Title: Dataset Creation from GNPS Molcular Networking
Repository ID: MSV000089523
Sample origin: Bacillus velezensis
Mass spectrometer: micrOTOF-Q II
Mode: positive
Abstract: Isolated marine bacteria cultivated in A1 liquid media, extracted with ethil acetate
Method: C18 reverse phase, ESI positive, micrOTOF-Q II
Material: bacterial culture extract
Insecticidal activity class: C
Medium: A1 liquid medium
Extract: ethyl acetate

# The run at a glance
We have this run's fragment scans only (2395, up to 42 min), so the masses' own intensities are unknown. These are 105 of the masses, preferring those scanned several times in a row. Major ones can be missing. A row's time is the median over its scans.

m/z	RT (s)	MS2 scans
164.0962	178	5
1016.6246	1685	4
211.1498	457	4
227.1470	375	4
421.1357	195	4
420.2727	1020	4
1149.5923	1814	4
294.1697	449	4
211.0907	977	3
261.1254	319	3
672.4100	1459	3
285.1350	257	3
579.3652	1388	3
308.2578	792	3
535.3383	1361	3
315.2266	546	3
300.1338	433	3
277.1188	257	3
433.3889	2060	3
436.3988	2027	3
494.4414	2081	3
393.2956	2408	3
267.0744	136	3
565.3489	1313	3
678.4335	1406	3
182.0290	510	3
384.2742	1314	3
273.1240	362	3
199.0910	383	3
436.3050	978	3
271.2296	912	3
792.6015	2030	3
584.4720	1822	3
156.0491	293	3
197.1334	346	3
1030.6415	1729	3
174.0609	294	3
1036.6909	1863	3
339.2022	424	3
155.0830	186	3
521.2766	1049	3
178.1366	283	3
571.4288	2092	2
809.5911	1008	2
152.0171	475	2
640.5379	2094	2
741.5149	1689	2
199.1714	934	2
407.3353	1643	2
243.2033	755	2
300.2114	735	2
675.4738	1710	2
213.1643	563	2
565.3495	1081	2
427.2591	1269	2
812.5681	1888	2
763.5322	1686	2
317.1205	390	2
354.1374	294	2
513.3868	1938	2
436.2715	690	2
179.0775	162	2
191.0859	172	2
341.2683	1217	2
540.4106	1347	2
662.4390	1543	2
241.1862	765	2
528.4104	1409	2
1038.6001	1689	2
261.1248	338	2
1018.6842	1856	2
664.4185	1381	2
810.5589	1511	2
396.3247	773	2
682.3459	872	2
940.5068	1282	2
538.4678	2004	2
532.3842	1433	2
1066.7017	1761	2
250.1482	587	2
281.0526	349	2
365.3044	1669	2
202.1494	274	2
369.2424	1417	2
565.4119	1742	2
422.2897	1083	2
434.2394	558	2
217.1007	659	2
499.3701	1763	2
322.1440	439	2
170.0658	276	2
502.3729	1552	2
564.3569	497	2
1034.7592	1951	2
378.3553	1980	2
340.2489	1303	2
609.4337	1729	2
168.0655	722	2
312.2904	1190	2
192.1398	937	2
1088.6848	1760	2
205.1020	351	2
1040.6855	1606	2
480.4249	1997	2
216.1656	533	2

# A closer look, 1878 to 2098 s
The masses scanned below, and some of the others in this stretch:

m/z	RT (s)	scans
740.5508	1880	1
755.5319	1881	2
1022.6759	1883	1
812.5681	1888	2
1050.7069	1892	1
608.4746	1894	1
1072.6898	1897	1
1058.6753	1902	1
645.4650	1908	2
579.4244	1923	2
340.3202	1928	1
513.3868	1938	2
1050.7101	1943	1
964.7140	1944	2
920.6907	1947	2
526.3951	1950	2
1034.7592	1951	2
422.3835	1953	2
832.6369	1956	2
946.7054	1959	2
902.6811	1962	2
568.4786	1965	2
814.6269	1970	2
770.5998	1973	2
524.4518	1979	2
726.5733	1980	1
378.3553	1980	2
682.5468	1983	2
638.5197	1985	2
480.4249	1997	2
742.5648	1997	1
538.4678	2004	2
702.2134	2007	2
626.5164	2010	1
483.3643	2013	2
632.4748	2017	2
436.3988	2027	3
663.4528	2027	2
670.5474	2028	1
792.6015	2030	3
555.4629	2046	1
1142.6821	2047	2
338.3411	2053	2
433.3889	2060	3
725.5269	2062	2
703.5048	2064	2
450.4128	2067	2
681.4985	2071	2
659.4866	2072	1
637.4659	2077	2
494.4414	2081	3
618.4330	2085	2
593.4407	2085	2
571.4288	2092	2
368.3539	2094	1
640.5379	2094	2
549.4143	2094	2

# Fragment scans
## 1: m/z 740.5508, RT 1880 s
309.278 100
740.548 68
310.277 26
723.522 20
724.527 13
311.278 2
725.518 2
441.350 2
Ion C38H78NO12+, likely [M+NH4]+ of C38H74O12; structure open. Estimated probability 0.94. Class: Fatty Acyls.
Structure candidates for C38H74O12 [M+NH4]+, most likely first: 19% CCCCCCCCC=CCCCCCCCC(=O)OCCOCCOCCOCCOCCOCCOCCOCCOCCOCCO (in silico) | 81% none of these
Fragment ions: m/z 740.548 C38H78NO12+ (precursor) | m/z 723.522 C38H75O12+ (loss of NH3) | m/z 309.278 C20H37O2+

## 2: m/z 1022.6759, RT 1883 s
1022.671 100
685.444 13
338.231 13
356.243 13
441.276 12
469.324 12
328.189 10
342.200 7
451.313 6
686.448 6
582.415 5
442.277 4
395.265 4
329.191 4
Ion C52H92N7O13+, likely [M+H]+ of C52H91N7O13; structure open. Estimated probability 0.99. Class: Peptidomimetics.
Structure candidates for C52H91N7O13 [M+H]+, most likely first: 9% CCC(C)C1NC(=O)C(CC(C)C)NC(=O)C(CC(=O)O)NC(=O)C(C(C)C)NC(=O)C(CC(C)C)NC(=O)C(CC(C)C)NC(=O)C(CCC(=O)O)NC(=O)CC(CCCCCCCCC(C)C)OC1=O | 7% Surfactin B, CC(C)CCCCCCCCC1CC(=O)NC(CCC(=O)O)C(=O)NC(CC(C)C)C(=O)NC(CC(C)C)C(=O)NC(C(C)C)C(=O)NC(CC(=O)O)C(=O)NC(CC(C)C)C(=O)NC(CC(C)C)C(=O)O1 | 3% Surfactin, CCCCCCCCCCCC1CC(=O)NC(CCC(=O)O)C(=O)NC(CC(C)C)C(=O)NC(CC(C)C)C(=O)NC(C(C)C)C(=O)NC(CC(=O)O)C(=O)NC(CC(C)C)C(=O)NC(CC(C)C)C(=O)O1 | 81% none of these

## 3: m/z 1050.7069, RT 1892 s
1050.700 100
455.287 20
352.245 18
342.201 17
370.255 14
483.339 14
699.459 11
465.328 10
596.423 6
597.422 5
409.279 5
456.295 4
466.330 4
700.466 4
Ion C54H96N7O13+, likely [M+H]+ of C54H95N7O13; structure open. Estimated probability 0.91.

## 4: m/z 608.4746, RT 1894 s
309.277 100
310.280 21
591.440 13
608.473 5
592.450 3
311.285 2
Ion C32H66NO9+, likely [M+NH4]+ of C32H62O9; structure open. Estimated probability 0.97.
Structure candidates for C32H62O9 [M+NH4]+, most likely first: 16% CCCCCCCCC=CCCCCCCCC(=O)OCCOCCOCCOCCOCCOCCOCCO (in silico) | 84% none of these
Fragment ions: m/z 608.473 C32H66NO9+ (precursor) | m/z 591.440 C32H63O9+ (loss of NH3) | m/z 309.277 C20H37O2+

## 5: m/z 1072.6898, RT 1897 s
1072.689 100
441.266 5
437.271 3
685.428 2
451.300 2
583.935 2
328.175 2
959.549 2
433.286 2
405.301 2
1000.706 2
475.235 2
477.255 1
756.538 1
Comes out with scan 3, and together they fit one molecule, C54H95N7O13, as [M+H]+ there and [M+Na]+ here. The ion is then C54H95N7NaO13+.

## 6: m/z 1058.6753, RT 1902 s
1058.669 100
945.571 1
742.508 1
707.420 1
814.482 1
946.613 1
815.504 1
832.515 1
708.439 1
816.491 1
Ion C53H93N7NaO13+, likely [M+Na]+ of C53H93N7O13; structure open. Estimated probability 0.85. Class: Peptidomimetics.

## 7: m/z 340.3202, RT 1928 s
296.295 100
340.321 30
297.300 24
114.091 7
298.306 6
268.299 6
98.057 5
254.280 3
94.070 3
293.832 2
Best ion formula, uncertain: C21H42NO2+. Estimated probability 0.73.
Fragment ions: m/z 340.321 C21H42NO2+ (precursor) | m/z 296.295 C19H38NO+ (loss of C2H4O) | m/z 268.299 C18H38N+ (loss of C3H4O2) | m/z 114.091 C6H12NO+

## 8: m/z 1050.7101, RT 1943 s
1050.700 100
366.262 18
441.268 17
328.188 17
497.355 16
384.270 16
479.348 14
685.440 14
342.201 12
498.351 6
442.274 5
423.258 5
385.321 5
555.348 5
[M+H]+ of C54H95N7O13; probably Surfactin D, CC(C)CCCCCCCCCCC1CC(=O)NC(CCC(=O)O)C(=O)NC(CC(C)C)C(=O)NC(CC(C)C)C(=O)NC(C(C)C)C(=O)NC(CC(=O)O)C(=O)NC(CC(C)C)C(=O)NC(CC(C)C)C(=O)O1 or a near isomer. Estimated probability 0.75. Class: Peptidomimetics.
Structure candidates for C54H95N7O13 [M+H]+, most likely first: 14% Surfactin D, CC(C)CCCCCCCCCCC1CC(=O)NC(CCC(=O)O)C(=O)NC(CC(C)C)C(=O)NC(CC(C)C)C(=O)NC(C(C)C)C(=O)NC(CC(=O)O)C(=O)NC(CC(C)C)C(=O)NC(CC(C)C)C(=O)O1 | 11% CCCCCCCCCCCCCC1CC(=O)NC(CCC(=O)O)C(=O)NC(CC(C)C)C(=O)NC(CC(C)C)C(=O)NC(CC(C)C)C(=O)NC(CC(=O)O)C(=O)NC(CC(C)C)C(=O)NC(C(C)C)C(=O)O1 | 3% CCC(C)CCCCCCCCC1CC(=O)NC(CCC(=O)OC)C(=O)NC(CC(C)C)C(=O)NC(CC(C)C)C(=O)NC(C(C)C)C(=O)NC(CC(=O)O)C(=O)NC(CC(C)C)C(=O)NC(C(C)CC)C(=O)O1 | 72% none of these
Fragment ions: m/z 1050.700 C54H96N7O13+ (precursor) | m/z 385.321 C25H41N2O+

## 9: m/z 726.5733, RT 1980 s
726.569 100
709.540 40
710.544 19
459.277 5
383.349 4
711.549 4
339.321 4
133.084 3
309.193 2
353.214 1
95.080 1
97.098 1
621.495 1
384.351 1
Best ion formula, uncertain: C38H80NO11+. Estimated probability 0.84.
Fragment ions: m/z 726.569 C38H80NO11+ (precursor) | m/z 709.540 C38H77O11+ (loss of NH3) | m/z 459.277 C20H43O11+ | m/z 383.349 C24H47O3+ | m/z 339.321 C22H43O2+

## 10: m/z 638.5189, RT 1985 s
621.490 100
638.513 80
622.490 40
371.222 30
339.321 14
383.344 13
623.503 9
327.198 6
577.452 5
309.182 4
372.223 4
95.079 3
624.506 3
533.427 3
Composition C34H72NO9+; not identified further. Estimated probability 0.94.
Fragment ions: m/z 638.513 C34H72NO9+ (precursor) | m/z 622.490 C33H68NO9+ (loss of CH4) | m/z 621.490 C34H69O9+ (loss of NH3) | m/z 371.222 C16H35O9+ | m/z 339.321 C22H43O2+

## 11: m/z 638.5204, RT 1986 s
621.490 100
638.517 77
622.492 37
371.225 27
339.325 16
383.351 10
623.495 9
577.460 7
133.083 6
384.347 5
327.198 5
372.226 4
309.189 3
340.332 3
Composition C34H72NO9+; not identified further. Estimated probability 0.94.
Fragment ions: m/z 638.517 C34H72NO9+ (precursor) | m/z 621.490 C34H69O9+ (loss of NH3) | m/z 577.460 C32H65O8+ (loss of C2H7NO) | m/z 371.225 C16H35O9+ | m/z 339.325 C22H43O2+ | m/z 327.198 C14H31O8+

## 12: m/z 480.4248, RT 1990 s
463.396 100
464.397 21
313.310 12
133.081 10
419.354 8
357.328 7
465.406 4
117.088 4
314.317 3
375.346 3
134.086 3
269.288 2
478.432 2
Ion C26H58NO6+, likely [M+NH4]+ of C26H54O6; structure open. Estimated probability 0.95.
Structure candidates for C26H54O6 [M+NH4]+, most likely first: 46% 2-[2-[2-[2-(2-hexadecoxyethoxy)ethoxy]ethoxy]ethoxy]ethanol, CCCCCCCCCCCCCCCCOCCOCCOCCOCCOCCO | 54% none of these
Fragment ions: m/z 463.396 C26H55O6+ (loss of NH3)

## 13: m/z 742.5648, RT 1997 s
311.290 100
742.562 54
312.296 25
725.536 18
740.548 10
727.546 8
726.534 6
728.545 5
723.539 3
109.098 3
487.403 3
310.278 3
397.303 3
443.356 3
Tentatively CCCCCCCCCCCCCCCCCC(=O)OCCOCCOCCOCCOCCOCCOCCOCCOCCOCCO or a related isomer (C38H76O12, [M+NH4]+). Estimated probability 0.57. Class: Fatty Acyls. A better scan would help confirm this.
Fragment ions: m/z 742.562 C38H80NO12+ (precursor) | m/z 728.545 C37H78NO12+ (loss of CH2) | m/z 726.534 C37H76NO12+ (loss of CH4) | m/z 725.536 C38H77O12+ (loss of NH3) | m/z 311.290 C20H39O2+

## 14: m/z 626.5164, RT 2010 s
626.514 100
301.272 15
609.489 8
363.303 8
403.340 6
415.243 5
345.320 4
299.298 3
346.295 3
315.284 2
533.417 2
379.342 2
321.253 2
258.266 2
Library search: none. Formula: undetermined. Mass differences fit NH3 to 609.489.

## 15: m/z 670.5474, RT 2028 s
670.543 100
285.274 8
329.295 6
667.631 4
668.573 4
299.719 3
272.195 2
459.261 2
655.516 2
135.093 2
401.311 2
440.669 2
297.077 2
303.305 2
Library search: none. Formula: undetermined.

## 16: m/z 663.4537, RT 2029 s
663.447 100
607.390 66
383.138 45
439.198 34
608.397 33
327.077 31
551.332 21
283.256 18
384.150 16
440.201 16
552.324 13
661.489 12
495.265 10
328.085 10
[M+H]+ of C42H63O4P. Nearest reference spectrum Tris(2,4-di-tert-butylphenyl)phosphate, CC(C)(C)c1ccc(OP(=O)(Oc2ccc(C(C)(C)C)cc2C(C)(C)C)Oc2ccc(C(C)(C)C)cc2C(C)(C)C)c(C(C)(C)C)c1; the fit is partial, so an isomer is as likely.
Fragment ions: m/z 663.447 C42H64O4P+ (precursor) | m/z 607.390 C38H56O4P+ (loss of C4H8) | m/z 551.332 C34H48O4P+ | m/z 495.265 C30H40O4P+ | m/z 383.138 C22H24O4P+

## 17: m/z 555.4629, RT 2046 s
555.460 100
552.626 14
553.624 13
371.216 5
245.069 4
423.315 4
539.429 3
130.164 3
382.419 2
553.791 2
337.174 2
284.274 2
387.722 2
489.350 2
Best ion formula, uncertain: C33H63O6+.

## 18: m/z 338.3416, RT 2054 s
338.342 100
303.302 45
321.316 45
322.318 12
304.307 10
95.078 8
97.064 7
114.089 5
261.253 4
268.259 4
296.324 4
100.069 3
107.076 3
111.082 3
Composition C22H44NO+; not identified further. Estimated probability 0.97.
Fragment ions: m/z 338.342 C22H44NO+ (precursor) | m/z 321.316 C22H41O+ (loss of NH3) | m/z 303.302 C22H39+ (loss of H2O + NH3) | m/z 268.259 C17H34NO+ (loss of C5H10) | m/z 114.089 C6H12NO+ | m/z 97.064 C6H9O+

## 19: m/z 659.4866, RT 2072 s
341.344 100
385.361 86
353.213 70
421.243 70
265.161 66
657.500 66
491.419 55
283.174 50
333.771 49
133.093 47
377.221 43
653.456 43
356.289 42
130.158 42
Ion C34H60FN10O2+; neutral C34H59FN10O2, RDBE 10; structure open.
Fragment ions: m/z 421.243 C19H30FN8O2+ | m/z 377.221 C17H26FN8O+ | m/z 130.158 C8H20N+

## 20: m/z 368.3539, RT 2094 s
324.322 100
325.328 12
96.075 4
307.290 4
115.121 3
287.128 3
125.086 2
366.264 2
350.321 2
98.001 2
Best ion formula, uncertain: C23H46NO2+. Estimated probability 0.68.
Fragment ions: m/z 324.322 C21H42NO+ (loss of C2H4O)

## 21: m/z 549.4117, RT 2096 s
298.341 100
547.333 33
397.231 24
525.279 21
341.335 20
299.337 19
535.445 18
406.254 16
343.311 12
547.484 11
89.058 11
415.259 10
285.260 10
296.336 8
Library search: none. Formula: undetermined. Fragments with one fitting formula: 89.058 C4H9O2+.

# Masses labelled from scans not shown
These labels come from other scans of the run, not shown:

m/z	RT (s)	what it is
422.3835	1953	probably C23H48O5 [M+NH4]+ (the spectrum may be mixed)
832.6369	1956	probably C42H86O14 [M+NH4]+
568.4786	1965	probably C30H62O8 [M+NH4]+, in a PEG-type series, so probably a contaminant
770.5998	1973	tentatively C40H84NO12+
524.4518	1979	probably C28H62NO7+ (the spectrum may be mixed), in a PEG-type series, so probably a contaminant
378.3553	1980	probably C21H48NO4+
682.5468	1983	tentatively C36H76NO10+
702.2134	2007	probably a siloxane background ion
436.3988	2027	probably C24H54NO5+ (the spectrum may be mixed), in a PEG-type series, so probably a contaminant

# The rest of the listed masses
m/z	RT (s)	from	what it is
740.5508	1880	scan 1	probably C38H74O12 [M+NH4]+
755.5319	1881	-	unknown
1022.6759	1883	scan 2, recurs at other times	probably C52H91N7O13 [M+H]+ (perhaps background, or a peak's tail)
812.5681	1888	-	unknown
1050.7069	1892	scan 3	probably C54H95N7O13 [M+H]+
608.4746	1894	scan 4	probably C32H62O9 [M+NH4]+
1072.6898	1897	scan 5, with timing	probably [M+Na]+ of the molecule that gives 1050.7069 (C54H95N7O13)
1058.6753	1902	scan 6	probably C53H93N7O13 [M+Na]+
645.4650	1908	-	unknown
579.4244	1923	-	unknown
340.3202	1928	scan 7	tentatively C21H42NO2+
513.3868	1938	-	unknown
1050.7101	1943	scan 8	likely Surfactin D or an isomer, C54H95N7O13 [M+H]+
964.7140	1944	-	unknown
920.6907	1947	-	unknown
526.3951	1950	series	likely an ethoxylated polymer, in a series with steps of C2H4O
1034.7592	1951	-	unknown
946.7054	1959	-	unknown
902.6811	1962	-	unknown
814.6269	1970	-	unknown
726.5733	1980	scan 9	tentatively C38H80NO11+
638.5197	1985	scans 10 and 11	C34H72NO9+
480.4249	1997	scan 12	probably C26H54O6 [M+NH4]+, in a PEG-type series, so probably a contaminant
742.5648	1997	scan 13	tentatively CCCCCCCCCCCCCCCCCC(=O)OCCOCCOCCOCCOCCOCCOCCOCCOCCOCCO or an isomer, C38H76O12 [M+NH4]+, usually a lab contaminant
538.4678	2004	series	likely an ethoxylated polymer, in a series with steps of C2H4O
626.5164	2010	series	likely an ethoxylated polymer, in a series with steps of C2H4O
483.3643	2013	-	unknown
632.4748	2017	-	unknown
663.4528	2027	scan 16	tentatively Tris(2,4-di-tert-butylphenyl)phosphate or an isomer, C42H63O4P [M+H]+, usually a lab contaminant
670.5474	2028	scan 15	unknown
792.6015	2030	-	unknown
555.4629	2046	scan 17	tentatively C33H63O6+
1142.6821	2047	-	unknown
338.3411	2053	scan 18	C22H44NO+
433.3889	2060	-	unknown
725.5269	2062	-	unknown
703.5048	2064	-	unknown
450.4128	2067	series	likely an ethoxylated polymer, in a series with steps of C2H4O
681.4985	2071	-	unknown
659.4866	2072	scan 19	C34H60FN10O2+
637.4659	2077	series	likely an ethoxylated polymer, in a series with steps of C2H4O
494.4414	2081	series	likely an ethoxylated polymer, in a series with steps of C2H4O
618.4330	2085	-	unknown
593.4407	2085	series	likely an ethoxylated polymer, in a series with steps of C2H4O
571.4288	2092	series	likely an ethoxylated polymer, in a series with steps of C2H4O
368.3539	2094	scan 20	tentatively C23H46NO2+
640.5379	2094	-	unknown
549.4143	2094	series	likely an ethoxylated polymer, in a series with steps of C2H4O

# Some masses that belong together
- At 1892 s, 2 masses probably come from one molecule, C54H95N7O13: 1050.7069 [M+H]+ and 1072.6898 [M+Na]+.